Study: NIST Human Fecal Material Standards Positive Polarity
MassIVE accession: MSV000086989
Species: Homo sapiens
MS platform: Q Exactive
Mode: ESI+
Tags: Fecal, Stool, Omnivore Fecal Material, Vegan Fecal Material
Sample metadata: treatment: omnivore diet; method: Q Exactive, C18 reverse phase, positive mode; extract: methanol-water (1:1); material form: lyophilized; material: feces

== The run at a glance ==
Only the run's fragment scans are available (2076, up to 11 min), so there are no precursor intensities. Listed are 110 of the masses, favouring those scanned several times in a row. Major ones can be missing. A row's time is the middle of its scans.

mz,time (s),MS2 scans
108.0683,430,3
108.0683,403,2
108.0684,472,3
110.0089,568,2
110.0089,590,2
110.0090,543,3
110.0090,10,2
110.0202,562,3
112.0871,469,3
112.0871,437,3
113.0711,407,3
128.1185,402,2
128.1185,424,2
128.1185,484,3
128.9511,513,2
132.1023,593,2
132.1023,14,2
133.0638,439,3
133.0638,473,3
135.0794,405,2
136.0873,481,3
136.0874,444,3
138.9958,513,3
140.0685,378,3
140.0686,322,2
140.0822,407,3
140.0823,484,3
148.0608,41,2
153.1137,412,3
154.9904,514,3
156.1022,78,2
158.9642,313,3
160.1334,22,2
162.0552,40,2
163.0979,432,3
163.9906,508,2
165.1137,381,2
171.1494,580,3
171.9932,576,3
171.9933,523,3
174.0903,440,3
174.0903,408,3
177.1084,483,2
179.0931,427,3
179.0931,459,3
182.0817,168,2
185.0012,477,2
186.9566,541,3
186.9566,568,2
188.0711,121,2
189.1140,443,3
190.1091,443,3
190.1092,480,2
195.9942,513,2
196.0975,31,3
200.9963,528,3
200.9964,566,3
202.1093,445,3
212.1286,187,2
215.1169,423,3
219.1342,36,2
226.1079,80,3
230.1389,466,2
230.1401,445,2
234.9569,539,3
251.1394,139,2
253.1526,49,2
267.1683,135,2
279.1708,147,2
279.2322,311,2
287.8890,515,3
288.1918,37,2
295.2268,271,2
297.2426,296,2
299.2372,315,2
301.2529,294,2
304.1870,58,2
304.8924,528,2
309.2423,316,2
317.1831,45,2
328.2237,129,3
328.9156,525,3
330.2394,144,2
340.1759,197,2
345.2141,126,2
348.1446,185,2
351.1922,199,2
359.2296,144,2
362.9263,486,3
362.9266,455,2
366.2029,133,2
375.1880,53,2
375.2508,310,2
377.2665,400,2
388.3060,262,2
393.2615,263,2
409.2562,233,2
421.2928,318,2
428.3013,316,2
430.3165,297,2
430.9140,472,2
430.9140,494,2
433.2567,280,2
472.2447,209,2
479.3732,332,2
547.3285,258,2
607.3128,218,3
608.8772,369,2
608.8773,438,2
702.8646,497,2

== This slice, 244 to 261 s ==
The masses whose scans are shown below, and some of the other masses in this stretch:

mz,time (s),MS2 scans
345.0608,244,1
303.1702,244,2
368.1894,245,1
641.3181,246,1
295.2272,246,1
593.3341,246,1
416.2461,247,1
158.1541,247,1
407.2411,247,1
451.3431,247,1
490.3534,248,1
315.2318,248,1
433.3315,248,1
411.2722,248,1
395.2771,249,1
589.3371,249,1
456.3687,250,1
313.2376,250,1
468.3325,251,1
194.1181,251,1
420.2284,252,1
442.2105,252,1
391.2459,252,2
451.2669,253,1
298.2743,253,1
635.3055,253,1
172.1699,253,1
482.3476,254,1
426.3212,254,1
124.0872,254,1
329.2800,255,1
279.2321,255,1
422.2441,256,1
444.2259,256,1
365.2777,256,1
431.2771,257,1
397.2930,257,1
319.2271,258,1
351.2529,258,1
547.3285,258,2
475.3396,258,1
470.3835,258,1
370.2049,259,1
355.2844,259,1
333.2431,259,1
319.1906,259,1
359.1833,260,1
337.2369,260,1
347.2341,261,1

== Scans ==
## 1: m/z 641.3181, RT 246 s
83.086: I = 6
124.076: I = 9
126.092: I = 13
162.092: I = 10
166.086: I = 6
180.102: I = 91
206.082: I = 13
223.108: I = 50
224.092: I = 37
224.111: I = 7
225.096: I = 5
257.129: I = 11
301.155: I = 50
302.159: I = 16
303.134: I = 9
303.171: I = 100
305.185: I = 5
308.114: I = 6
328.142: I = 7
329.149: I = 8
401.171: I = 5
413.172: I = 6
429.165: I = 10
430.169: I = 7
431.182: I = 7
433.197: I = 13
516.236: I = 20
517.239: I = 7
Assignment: Small ions: 126.092 C7H12NO+, 124.076 C7H10NO+, 83.086 C6H11+.

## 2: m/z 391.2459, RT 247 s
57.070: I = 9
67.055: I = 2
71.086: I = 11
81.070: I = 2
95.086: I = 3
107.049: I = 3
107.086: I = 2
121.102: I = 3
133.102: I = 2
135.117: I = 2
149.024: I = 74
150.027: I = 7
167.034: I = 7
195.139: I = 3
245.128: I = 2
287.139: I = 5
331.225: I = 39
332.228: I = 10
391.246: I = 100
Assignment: Likely formula C21H36O5 ([M+Na]+, ion C21H36NaO5+).
Ranked candidates for C21H36O5 [M+Na]+: 1,2r-diacetoxy-4r-hydroxy-n-heptadeca-16-yne, C#CCCCCCCCCCCCC(O)CC(COC(C)=O)OC(C)=O (10%); [(2R,4R)-2-acetyloxy-1-hydroxyheptadec-16-yn-4-yl] acetate, C#CCCCCCCCCCCCC(CC(CO)OC(C)=O)OC(C)=O (10%); 1,4r-diacetoxy-2r-hydroxy-n-heptadec-16-yne, C#CCCCCCCCCCCCC(CC(O)COC(C)=O)OC(C)=O (4%); other (76%)
Peak formulas, by exact mass: 391.246: C21H36NaO5+ precursor; 331.225: C19H32NaO3+ loss of C2H4O2; 167.034: C8H7O4+; 149.024: C8H5O3+; 121.102: C9H13+; 71.086: C5H11+; 57.070: C4H9+

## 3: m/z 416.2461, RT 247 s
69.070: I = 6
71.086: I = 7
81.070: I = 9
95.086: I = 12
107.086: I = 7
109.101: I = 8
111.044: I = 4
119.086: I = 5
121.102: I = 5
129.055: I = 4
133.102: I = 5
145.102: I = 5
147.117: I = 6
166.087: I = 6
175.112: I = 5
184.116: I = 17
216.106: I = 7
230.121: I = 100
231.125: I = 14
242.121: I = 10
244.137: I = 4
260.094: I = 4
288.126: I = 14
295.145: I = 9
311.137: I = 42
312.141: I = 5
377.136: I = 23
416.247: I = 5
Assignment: Ion formula probably C21H38NO5S+. A better scan would help confirm this.
Peak formulas, by exact mass: 416.247: C21H38NO5S+ precursor; 288.126: C13H22NO4S+ loss of C8H16O; 244.137: C12H22NO2S+ loss of C9H16O3; 242.121: C12H20NO2S+ loss of C9H18O3; 230.121: C11H20NO2S+ loss of C10H18O3; 216.106: C10H18NO2S+; 184.116: C10H18NS+; 175.112: C12H15O+; 166.087: C9H12NO2+; 147.117: C11H15+; 145.102: C11H13+; 133.102: C10H13+; 129.055: C6H9O3+; 121.102: C9H13+; 119.086: C9H11+; 111.044: C6H7O2+; 109.101: C8H13+; 107.086: C8H11+; 95.086: C7H11+; 81.070: C6H9+; 71.086: C5H11+; 69.070: C5H9+

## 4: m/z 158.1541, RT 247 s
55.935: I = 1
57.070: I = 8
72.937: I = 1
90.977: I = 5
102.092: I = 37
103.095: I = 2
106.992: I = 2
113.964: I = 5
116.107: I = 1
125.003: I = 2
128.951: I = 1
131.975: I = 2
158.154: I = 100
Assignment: Likely formula C9H19NO ([M+H]+, ion C9H20NO+).
Ranked candidates for C9H19NO [M+H]+: N-(2-methylpropyl)pentanamide, CCCCC(=O)NCC(C)C (11%); 3-methyl-N-(2-methylpropyl)butanamide, CC(C)CNC(=O)CC(C)C (8%); N,N-dibutylformamide, CCCCN(C=O)CCCC (4%); other (77%)
Peak formulas, by exact mass: 158.154: C9H20NO+ precursor; 102.092: C5H12NO+ loss of C4H8; 57.070: C4H9+ loss of C5H11NO

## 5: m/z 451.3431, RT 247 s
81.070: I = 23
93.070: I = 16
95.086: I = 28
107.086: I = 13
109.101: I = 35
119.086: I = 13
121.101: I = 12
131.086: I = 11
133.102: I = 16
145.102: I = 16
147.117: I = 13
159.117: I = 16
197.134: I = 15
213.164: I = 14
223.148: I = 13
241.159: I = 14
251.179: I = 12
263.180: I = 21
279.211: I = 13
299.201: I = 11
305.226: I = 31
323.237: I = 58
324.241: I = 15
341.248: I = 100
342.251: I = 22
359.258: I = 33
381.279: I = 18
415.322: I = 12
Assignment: Likely formula C27H46O5 ([M+H]+, ion C27H47O5+). Likely class: Steroids and steroid derivatives.
Ranked candidates for C27H46O5 [M+H]+: CC(CC(O)CC(C)(C)O)C1CCC2C3C(=O)CC4CC(O)CCC4(C)C3CC(O)C12C (in silico) (12%); other (88%)
Peak formulas, by exact mass: 415.322: C27H43O3+ loss of 2 H2O; 381.279: C26H37O2+; 241.159: C17H21O+; 223.148: C17H19+; 213.164: C16H21+; 197.134: C15H17+; 159.117: C12H15+; 147.117: C11H15+; 145.102: C11H13+; 133.102: C10H13+; 131.086: C10H11+; 121.101: C9H13+; 119.086: C9H11+; 109.101: C8H13+; 107.086: C8H11+; 95.086: C7H11+; 93.070: C7H9+; 81.070: C6H9+

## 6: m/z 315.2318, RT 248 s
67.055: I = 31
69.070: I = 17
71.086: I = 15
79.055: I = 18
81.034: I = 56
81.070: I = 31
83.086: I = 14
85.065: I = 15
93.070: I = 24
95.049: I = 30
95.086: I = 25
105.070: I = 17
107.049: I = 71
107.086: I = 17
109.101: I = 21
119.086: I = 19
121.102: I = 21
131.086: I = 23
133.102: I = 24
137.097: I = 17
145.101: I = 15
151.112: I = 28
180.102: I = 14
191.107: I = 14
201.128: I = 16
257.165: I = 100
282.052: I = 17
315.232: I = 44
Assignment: The ion is C21H31O2+.
Peak formulas, by exact mass: 315.232: C21H31O2+ precursor; 201.128: C14H17O+ loss of C7H14O; 191.107: C12H15O2+ loss of C9H16; 151.112: C10H15O+ loss of C11H16O; 145.101: C11H13+ loss of C10H18O2; 137.097: C9H13O+ loss of C12H18O; 133.102: C10H13+ loss of C11H18O2; 131.086: C10H11+ loss of C11H20O2; 121.102: C9H13+ loss of C12H18O2; 119.086: C9H11+ loss of C12H20O2; 109.101: C8H13+; 107.086: C8H11+; 107.049: C7H7O+; 105.070: C8H9+; 95.086: C7H11+; 95.049: C6H7O+; 93.070: C7H9+; 85.065: C5H9O+; 83.086: C6H11+; 81.070: C6H9+; 81.034: C5H5O+; 79.055: C6H7+; 71.086: C5H11+; 69.070: C5H9+; 67.055: C5H7+

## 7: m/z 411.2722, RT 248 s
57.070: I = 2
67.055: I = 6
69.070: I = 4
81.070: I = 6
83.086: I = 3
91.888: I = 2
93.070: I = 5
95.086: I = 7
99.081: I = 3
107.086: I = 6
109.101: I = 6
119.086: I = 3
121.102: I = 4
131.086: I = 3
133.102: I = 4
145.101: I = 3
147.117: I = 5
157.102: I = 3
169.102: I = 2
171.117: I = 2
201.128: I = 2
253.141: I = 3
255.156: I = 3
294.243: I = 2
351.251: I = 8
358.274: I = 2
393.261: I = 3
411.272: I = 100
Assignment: Ion formula probably C21H40NaO6+. Another ion of the same compound would help confirm this.
Peak formulas, by exact mass: 411.272: C21H40NaO6+ precursor; 393.261: C21H38NaO5+ loss of H2O; 351.251: C19H36NaO4+ loss of C2H4O2; 253.141: C12H22NaO4+ loss of C9H18O2; 201.128: C14H17O+; 171.117: C13H15+; 169.102: C13H13+; 157.102: C12H13+; 147.117: C11H15+; 145.101: C11H13+; 133.102: C10H13+; 131.086: C10H11+; 121.102: C9H13+; 119.086: C9H11+; 109.101: C8H13+; 107.086: C8H11+; 99.081: C6H11O+; 95.086: C7H11+; 93.070: C7H9+; 83.086: C6H11+; 81.070: C6H9+; 69.070: C5H9+; 67.055: C5H7+; 57.070: C4H9+

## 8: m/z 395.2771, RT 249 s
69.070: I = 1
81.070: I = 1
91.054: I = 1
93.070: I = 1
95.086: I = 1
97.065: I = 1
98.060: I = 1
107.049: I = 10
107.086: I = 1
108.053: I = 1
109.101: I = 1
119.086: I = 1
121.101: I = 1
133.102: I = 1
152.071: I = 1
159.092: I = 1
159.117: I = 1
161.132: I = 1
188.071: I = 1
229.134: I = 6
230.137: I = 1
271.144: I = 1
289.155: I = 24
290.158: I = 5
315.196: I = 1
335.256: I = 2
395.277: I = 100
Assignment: Small ions: 152.071 C8H10NO2+, 107.049 C7H7O+.

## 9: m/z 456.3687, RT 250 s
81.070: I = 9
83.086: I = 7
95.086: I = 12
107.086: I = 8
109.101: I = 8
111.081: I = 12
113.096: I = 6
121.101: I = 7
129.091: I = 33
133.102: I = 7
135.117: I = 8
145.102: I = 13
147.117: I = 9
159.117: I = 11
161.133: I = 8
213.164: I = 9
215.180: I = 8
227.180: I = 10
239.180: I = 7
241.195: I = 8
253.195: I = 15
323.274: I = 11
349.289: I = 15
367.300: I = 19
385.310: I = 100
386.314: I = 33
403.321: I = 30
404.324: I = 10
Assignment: Tentatively CC(O)C(O)CCC(C)C1CCC2C3C(O)CC4CC(O)CCC4(C)C3CC(O)C12C or a related isomer (C26H46O5, [M+NH4]+). Likely class: Steroids and steroid derivatives.
Ranked candidates for C26H46O5 [M+NH4]+: CC(O)C(O)CCC(C)C1CCC2C3C(O)CC4CC(O)CCC4(C)C3CC(O)C12C (22%); CC(CCC(O)CCO)C1CCC2C3C(O)CC4CC(O)CCC4(C)C3CC(O)C12C (13%); other (65%)
Peak formulas, by exact mass: 403.321: C26H43O3+ loss of 2 H2O + NH3; 385.310: C26H41O2+; 367.300: C26H39O+; 323.274: C24H35+; 241.195: C18H25+; 239.180: C18H23+; 227.180: C17H23+; 215.180: C16H23+; 213.164: C16H21+; 161.133: C12H17+; 159.117: C12H15+; 147.117: C11H15+; 145.102: C11H13+; 135.117: C10H15+; 133.102: C10H13+; 129.091: C7H13O2+; 121.101: C9H13+; 113.096: C7H13O+; 111.081: C7H11O+; 109.101: C8H13+; 107.086: C8H11+; 95.086: C7H11+; 83.086: C6H11+; 81.070: C6H9+

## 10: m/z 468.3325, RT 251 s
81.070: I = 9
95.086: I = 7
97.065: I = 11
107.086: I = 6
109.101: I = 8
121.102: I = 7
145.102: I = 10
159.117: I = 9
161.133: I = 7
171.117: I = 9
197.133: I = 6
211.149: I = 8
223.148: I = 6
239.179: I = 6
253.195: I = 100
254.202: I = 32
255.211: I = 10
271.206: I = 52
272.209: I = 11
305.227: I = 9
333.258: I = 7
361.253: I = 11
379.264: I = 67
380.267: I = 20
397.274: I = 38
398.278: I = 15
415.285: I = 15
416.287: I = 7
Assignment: Likely formula C26H42O6 ([M+NH4]+, ion C26H46NO6+). Likely class: Steroids and steroid derivatives.
Peak formulas, by exact mass: 415.285: C26H39O4+ loss of 2 H2O + NH3; 397.274: C26H37O3+; 379.264: C26H35O2+; 333.258: C25H33+; 305.227: C23H29+; 255.211: C19H27+; 253.195: C19H25+; 239.179: C18H23+; 223.148: C17H19+; 211.149: C16H19+; 197.133: C15H17+; 171.117: C13H15+; 161.133: C12H17+; 159.117: C12H15+; 145.102: C11H13+; 121.102: C9H13+; 109.101: C8H13+; 107.086: C8H11+; 97.065: C6H9O+; 95.086: C7H11+; 81.070: C6H9+

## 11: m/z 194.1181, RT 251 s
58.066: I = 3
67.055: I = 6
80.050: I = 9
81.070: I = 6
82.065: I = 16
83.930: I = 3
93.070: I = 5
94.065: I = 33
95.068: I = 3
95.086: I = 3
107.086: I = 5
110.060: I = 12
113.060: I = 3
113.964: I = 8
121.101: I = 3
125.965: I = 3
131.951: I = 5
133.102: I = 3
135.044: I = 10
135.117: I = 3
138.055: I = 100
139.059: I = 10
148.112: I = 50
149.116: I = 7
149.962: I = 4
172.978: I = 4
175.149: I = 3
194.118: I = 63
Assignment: Likely formula C11H15NO2 ([M+H]+, ion C11H16NO2+).
Peak formulas, by exact mass: 194.118: C11H16NO2+ precursor; 148.112: C10H14N+ loss of CH2O2; 138.055: C7H8NO2+ loss of C4H8; 135.044: C8H7O2+ loss of C3H9N; 110.060: C6H8NO+ loss of C5H8O; 107.086: C8H11+ loss of C3H5NO2; 94.065: C6H8N+ loss of C5H8O2; 93.070: C7H9+ loss of C4H7NO2; 82.065: C5H8N+ loss of C6H8O2; 81.070: C6H9+ loss of C5H7NO2; 80.050: C5H6N+ loss of C6H10O2; 67.055: C5H7+ loss of C6H9NO2

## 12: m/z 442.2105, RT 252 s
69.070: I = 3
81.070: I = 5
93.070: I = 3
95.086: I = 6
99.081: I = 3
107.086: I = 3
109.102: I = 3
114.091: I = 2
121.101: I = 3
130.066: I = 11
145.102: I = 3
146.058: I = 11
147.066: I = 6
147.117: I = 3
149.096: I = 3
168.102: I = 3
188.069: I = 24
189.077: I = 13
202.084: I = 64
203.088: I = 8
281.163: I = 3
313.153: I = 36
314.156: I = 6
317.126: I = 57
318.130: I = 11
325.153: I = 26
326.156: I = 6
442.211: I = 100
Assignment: Likely formula C25H29N3O3 ([M+Na]+, ion C25H29N3NaO3+).
Peak formulas, by exact mass: 442.211: C25H29N3NaO3+ precursor; 325.153: C17H22N2NaO3+ loss of C8H7N; 317.126: C18H18N2NaO2+ loss of C7H11NO; 313.153: C16H22N2NaO3+ loss of C9H7N; 281.163: C16H22N2NaO+ loss of C9H7NO2; 202.084: C10H13NNaO2+; 189.077: C9H12NNaO2+•; 188.069: C9H11NNaO2+; 168.102: C9H14NO2+; 149.096: C10H13O+; 147.117: C11H15+; 146.058: C7H9NNaO+; 145.102: C11H13+; 130.066: C9H8N+; 109.102: C8H13+; 107.086: C8H11+; 99.081: C6H11O+; 95.086: C7H11+; 93.070: C7H9+; 81.070: C6H9+; 69.070: C5H9+

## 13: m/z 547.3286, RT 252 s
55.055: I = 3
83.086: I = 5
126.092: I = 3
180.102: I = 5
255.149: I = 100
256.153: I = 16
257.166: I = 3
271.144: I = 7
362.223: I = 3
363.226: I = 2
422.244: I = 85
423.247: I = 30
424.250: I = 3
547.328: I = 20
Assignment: Likely formula C32H42N4O4 ([M+H]+, ion C32H43N4O4+). Likely class: Tetrapyrroles and derivatives.
Peak formulas, by exact mass: 547.328: C32H43N4O4+ precursor; 422.244: C25H32N3O3+ loss of C7H11NO; 271.144: C16H19N2O2+; 255.149: C16H19N2O+; 180.102: C10H14NO2+; 83.086: C6H11+

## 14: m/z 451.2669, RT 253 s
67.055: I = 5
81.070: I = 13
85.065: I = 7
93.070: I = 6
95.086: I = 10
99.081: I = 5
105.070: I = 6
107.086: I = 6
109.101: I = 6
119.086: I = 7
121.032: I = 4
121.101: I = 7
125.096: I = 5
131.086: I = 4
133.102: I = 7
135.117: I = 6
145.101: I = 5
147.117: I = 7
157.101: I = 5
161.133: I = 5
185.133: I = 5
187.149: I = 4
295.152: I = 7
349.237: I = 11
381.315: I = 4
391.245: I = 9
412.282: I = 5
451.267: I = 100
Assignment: Small ions: 161.133 C12H17+, 157.101 C12H13+, 147.117 C11H15+, 145.101 C11H13+, 135.117 C10H15+, 133.102 C10H13+, 131.086 C10H11+, 125.096 C8H13O+, 121.101 C9H13+, 119.086 C9H11+, 109.101 C8H13+, 107.086 C8H11+, 105.070 C8H9+, 99.081 C6H11O+, 95.086 C7H11+, 93.070 C7H9+, 85.065 C5H9O+, 81.070 C6H9+, 67.055 C5H7+.

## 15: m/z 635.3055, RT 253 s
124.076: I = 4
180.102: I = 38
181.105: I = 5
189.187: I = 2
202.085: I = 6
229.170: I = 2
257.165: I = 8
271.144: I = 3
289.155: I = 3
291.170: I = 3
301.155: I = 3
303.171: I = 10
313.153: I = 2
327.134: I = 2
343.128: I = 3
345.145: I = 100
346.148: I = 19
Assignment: Likely formula C34H42N4O8 ([M+H]+, ion C34H43N4O8+). Likely class: Tetrapyrroles and derivatives.
Peak formulas, by exact mass: 345.145: C18H21N2O5+; 303.171: C17H23N2O3+; 257.165: C16H21N2O+; 180.102: C10H14NO2+

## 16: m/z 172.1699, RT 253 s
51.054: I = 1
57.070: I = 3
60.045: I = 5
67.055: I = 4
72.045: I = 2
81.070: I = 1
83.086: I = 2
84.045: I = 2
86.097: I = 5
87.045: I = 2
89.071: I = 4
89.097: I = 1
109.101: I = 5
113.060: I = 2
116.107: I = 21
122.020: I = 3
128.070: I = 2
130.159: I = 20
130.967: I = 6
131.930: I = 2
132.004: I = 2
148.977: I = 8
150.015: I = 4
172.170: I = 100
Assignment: Likely formula C10H21NO ([M+H]+, ion C10H22NO+). A better scan would help confirm this.
Peak formulas, by exact mass: 172.170: C10H22NO+ precursor; 130.159: C8H20N+ loss of C2H2O; 116.107: C6H14NO+ loss of C4H8; 109.101: C8H13+; 89.097: C5H13O+ loss of C5H9N; 86.097: C5H12N+ loss of C5H10O; 83.086: C6H11+ loss of C4H11NO; 81.070: C6H9+; 72.045: C3H6NO+ loss of C7H16; 67.055: C5H7+; 60.045: C2H6NO+ loss of C8H16; 57.070: C4H9+ loss of C6H13NO

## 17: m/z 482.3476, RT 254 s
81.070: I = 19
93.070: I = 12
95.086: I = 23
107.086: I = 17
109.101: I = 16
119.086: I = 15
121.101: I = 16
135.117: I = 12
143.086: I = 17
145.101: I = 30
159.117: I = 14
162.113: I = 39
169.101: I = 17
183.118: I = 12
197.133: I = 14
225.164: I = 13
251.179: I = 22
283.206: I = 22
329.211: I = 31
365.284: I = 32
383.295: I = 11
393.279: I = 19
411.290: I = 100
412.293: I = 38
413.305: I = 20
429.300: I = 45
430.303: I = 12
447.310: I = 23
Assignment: The ion is C27H48NO6+. Likely class: Steroids and steroid derivatives.
Peak formulas, by exact mass: 447.310: C27H43O5+ loss of H2O + NH3; 429.300: C27H41O4+ loss of 2 H2O + NH3; 411.290: C27H39O3+; 393.279: C27H37O2+; 383.295: C26H39O2+; 365.284: C26H37O+; 251.179: C19H23+; 225.164: C17H21+; 197.133: C15H17+; 183.118: C14H15+; 169.101: C13H13+; 162.113: C7H16NO3+; 159.117: C12H15+; 145.101: C11H13+; 143.086: C11H11+; 135.117: C10H15+; 121.101: C9H13+; 119.086: C9H11+; 109.101: C8H13+; 107.086: C8H11+; 95.086: C7H11+; 93.070: C7H9+; 81.070: C6H9+

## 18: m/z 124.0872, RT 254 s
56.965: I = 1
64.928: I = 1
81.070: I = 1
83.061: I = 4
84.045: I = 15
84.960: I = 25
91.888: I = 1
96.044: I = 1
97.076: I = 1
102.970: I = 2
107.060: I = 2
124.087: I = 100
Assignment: Ion formula probably C6H10N3+. This spectrum alone may not be enough to confirm it.

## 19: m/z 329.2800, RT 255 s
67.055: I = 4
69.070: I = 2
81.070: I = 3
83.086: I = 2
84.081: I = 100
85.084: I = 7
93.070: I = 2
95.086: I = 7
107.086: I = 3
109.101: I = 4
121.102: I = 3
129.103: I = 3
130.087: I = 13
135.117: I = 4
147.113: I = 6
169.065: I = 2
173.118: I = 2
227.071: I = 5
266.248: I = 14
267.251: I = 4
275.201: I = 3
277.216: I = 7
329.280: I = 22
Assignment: Likely formula C18H36N2O3 ([M+H]+, ion C18H37N2O3+). Likely class: Carboxylic acids and derivatives.
Ranked candidates for C18H36N2O3 [M+H]+: Lauroyl Lysine, CCCCCCCCCCCC(=O)NCCCCC(N)C(=O)O (19%); Lys-C12:0, CCCCCCCCCCCC(=O)NC(CCCCN)C(=O)O (8%); other (73%)
Peak formulas, by exact mass: 329.280: C18H37N2O3+ precursor; 266.248: C17H32NO+ loss of CH5NO2; 147.113: C6H15N2O2+ loss of C12H22O; 130.087: C6H12NO2+ loss of C12H25NO; 109.101: C8H13+; 95.086: C7H11+; 84.081: C5H10N+

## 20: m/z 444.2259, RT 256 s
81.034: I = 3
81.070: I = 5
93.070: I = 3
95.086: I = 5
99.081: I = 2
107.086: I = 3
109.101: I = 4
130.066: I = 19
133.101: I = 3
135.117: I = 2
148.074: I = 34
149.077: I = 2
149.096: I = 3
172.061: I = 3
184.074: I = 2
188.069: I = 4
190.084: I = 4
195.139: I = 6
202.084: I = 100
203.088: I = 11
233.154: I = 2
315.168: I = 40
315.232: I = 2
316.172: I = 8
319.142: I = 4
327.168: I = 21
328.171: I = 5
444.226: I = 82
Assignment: Ion formula probably C25H31N3NaO3+. A better scan would help confirm this.
Peak formulas, by exact mass: 444.226: C25H31N3NaO3+ precursor; 327.168: C17H24N2NaO3+ loss of C8H7N; 319.142: C18H20N2NaO2+ loss of C7H11NO; 315.168: C16H24N2NaO3+ loss of C9H7N; 202.084: C10H13NNaO2+; 195.139: C12H19O2+; 148.074: C7H11NNaO+; 130.066: C9H8N+; 95.086: C7H11+; 81.070: C6H9+

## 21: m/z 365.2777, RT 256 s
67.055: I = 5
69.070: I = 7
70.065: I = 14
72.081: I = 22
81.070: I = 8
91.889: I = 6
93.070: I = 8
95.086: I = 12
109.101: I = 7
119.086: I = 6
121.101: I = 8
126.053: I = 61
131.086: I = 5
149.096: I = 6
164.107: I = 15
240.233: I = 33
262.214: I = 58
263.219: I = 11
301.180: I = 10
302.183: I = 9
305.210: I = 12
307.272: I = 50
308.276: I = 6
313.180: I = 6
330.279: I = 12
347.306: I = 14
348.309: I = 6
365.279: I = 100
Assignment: Likely Lauramidopropyl betaine, CCCCCCCCCCCC(=O)NCCC[N+](C)(C)CC(=O)[O-] or a close isomer (C19H38N2O3, [M+Na]+).
Peak formulas, by exact mass: 365.279: C19H38N2NaO3+ precursor; 307.272: C17H36N2NaO+ loss of C2H2O2; 305.210: C17H30NaO3+ loss of C2H8N2; 262.214: C15H29NNaO+ loss of C4H9NO2; 240.233: C15H30NO+ loss of C4H8NNaO2; 164.107: C10H14NO+; 149.096: C10H13O+; 131.086: C10H11+; 126.053: C4H9NNaO2+; 121.101: C9H13+; 119.086: C9H11+; 109.101: C8H13+; 95.086: C7H11+; 93.070: C7H9+; 81.070: C6H9+; 72.081: C4H10N+; 70.065: C4H8N+; 69.070: C5H9+; 67.055: C5H7+

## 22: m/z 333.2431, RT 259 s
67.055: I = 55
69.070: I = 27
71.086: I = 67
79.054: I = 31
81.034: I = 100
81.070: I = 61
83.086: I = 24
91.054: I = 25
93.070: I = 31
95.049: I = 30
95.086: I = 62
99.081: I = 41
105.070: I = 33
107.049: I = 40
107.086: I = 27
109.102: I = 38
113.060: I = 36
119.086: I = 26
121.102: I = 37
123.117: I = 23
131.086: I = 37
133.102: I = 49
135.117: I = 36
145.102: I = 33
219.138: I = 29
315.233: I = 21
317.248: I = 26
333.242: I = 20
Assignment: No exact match. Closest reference: FA 20:4 ([M+H]+ 305.2475), shifted by +27.9949 (+CO). So [M+H]+ of C21H32O3. Treat the relationship as a lead only.
Peak formulas, by exact mass: 333.242: C21H33O3+ precursor; 315.233: C21H31O2+ loss of H2O; 145.102: C11H13+ loss of C10H20O3; 135.117: C10H15+ loss of C11H18O3; 133.102: C10H13+; 131.086: C10H11+; 123.117: C9H15+; 121.102: C9H13+; 119.086: C9H11+; 113.060: C6H9O2+; 109.102: C8H13+; 107.086: C8H11+; 107.049: C7H7O+; 105.070: C8H9+; 99.081: C6H11O+; 95.086: C7H11+; 95.049: C6H7O+; 93.070: C7H9+; 91.054: C7H7+; 83.086: C6H11+; 81.070: C6H9+; 79.054: C6H7+; 71.086: C5H11+; 69.070: C5H9+; 67.055: C5H7+

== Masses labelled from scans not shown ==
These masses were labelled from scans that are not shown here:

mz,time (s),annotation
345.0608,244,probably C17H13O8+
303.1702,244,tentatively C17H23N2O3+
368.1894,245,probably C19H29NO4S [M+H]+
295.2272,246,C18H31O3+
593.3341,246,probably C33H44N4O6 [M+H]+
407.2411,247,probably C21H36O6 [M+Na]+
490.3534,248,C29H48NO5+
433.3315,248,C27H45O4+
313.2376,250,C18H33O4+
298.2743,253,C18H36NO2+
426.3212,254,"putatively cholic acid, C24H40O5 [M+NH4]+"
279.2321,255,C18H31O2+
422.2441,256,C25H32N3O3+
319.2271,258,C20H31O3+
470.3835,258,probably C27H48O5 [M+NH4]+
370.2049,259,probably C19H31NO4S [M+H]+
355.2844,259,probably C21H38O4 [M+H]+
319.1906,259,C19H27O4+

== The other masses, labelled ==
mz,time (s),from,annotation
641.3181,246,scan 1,unlabelled
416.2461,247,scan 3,tentatively C21H38NO5S+
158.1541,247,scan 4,probably C9H19NO [M+H]+
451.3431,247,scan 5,probably C27H46O5 [M+H]+
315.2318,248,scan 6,C21H31O2+
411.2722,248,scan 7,tentatively C21H40NaO6+
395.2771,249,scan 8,unlabelled
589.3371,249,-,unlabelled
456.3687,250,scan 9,"tentatively CC(O)C(O)CCC(C)C1CCC2C3C(O)CC4CC(O)CCC4(C)C3CC(O)C12C or an isomer, C26H46O5 [M+NH4]+"
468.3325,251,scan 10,probably C26H42O6 [M+NH4]+
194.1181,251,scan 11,probably C11H15NO2 [M+H]+
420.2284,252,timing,probably [M+H]+ of the molecule that gives 442.2105 (C25H29N3O3)
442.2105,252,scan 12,probably C25H29N3O3 [M+Na]+
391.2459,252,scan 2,probably C21H36O5 [M+Na]+
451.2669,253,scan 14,unlabelled
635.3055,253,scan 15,probably C34H42N4O8 [M+H]+
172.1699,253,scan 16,probably C10H21NO [M+H]+
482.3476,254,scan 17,C27H48NO6+
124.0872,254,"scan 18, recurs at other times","tentatively C6H10N3+ (perhaps background, or a peak's tail)"
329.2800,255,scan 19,probably C18H36N2O3 [M+H]+
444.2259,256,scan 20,tentatively C25H31N3NaO3+
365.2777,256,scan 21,"likely Lauramidopropyl betaine or an isomer, C19H38N2O3 [M+Na]+, usually a lab contaminant"
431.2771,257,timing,probably [M+Na]+ of the molecule that gives 426.3212 (putatively cholic acid)
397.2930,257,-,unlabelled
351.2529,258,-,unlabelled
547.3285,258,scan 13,probably C32H42N4O4 [M+H]+
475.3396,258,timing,probably [M+Na]+ of the molecule that gives 470.3835 (C27H48O5)
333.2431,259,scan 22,probably C21H32O3 [M+H]+
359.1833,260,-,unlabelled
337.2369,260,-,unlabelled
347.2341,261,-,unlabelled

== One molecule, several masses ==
- At 252 s, 2 masses probably come from one molecule, C25H29N3O3: 442.2105 [M+Na]+ and 420.2284 [M+H]+.
- At 254 s, 2 masses probably come from one molecule, putatively cholic acid (C24H40O5): 426.3212 [M+NH4]+ and 431.2771 [M+Na]+.
- At 258 s, 2 masses probably come from one molecule, C27H48O5: 470.3835 [M+NH4]+ and 475.3396 [M+Na]+.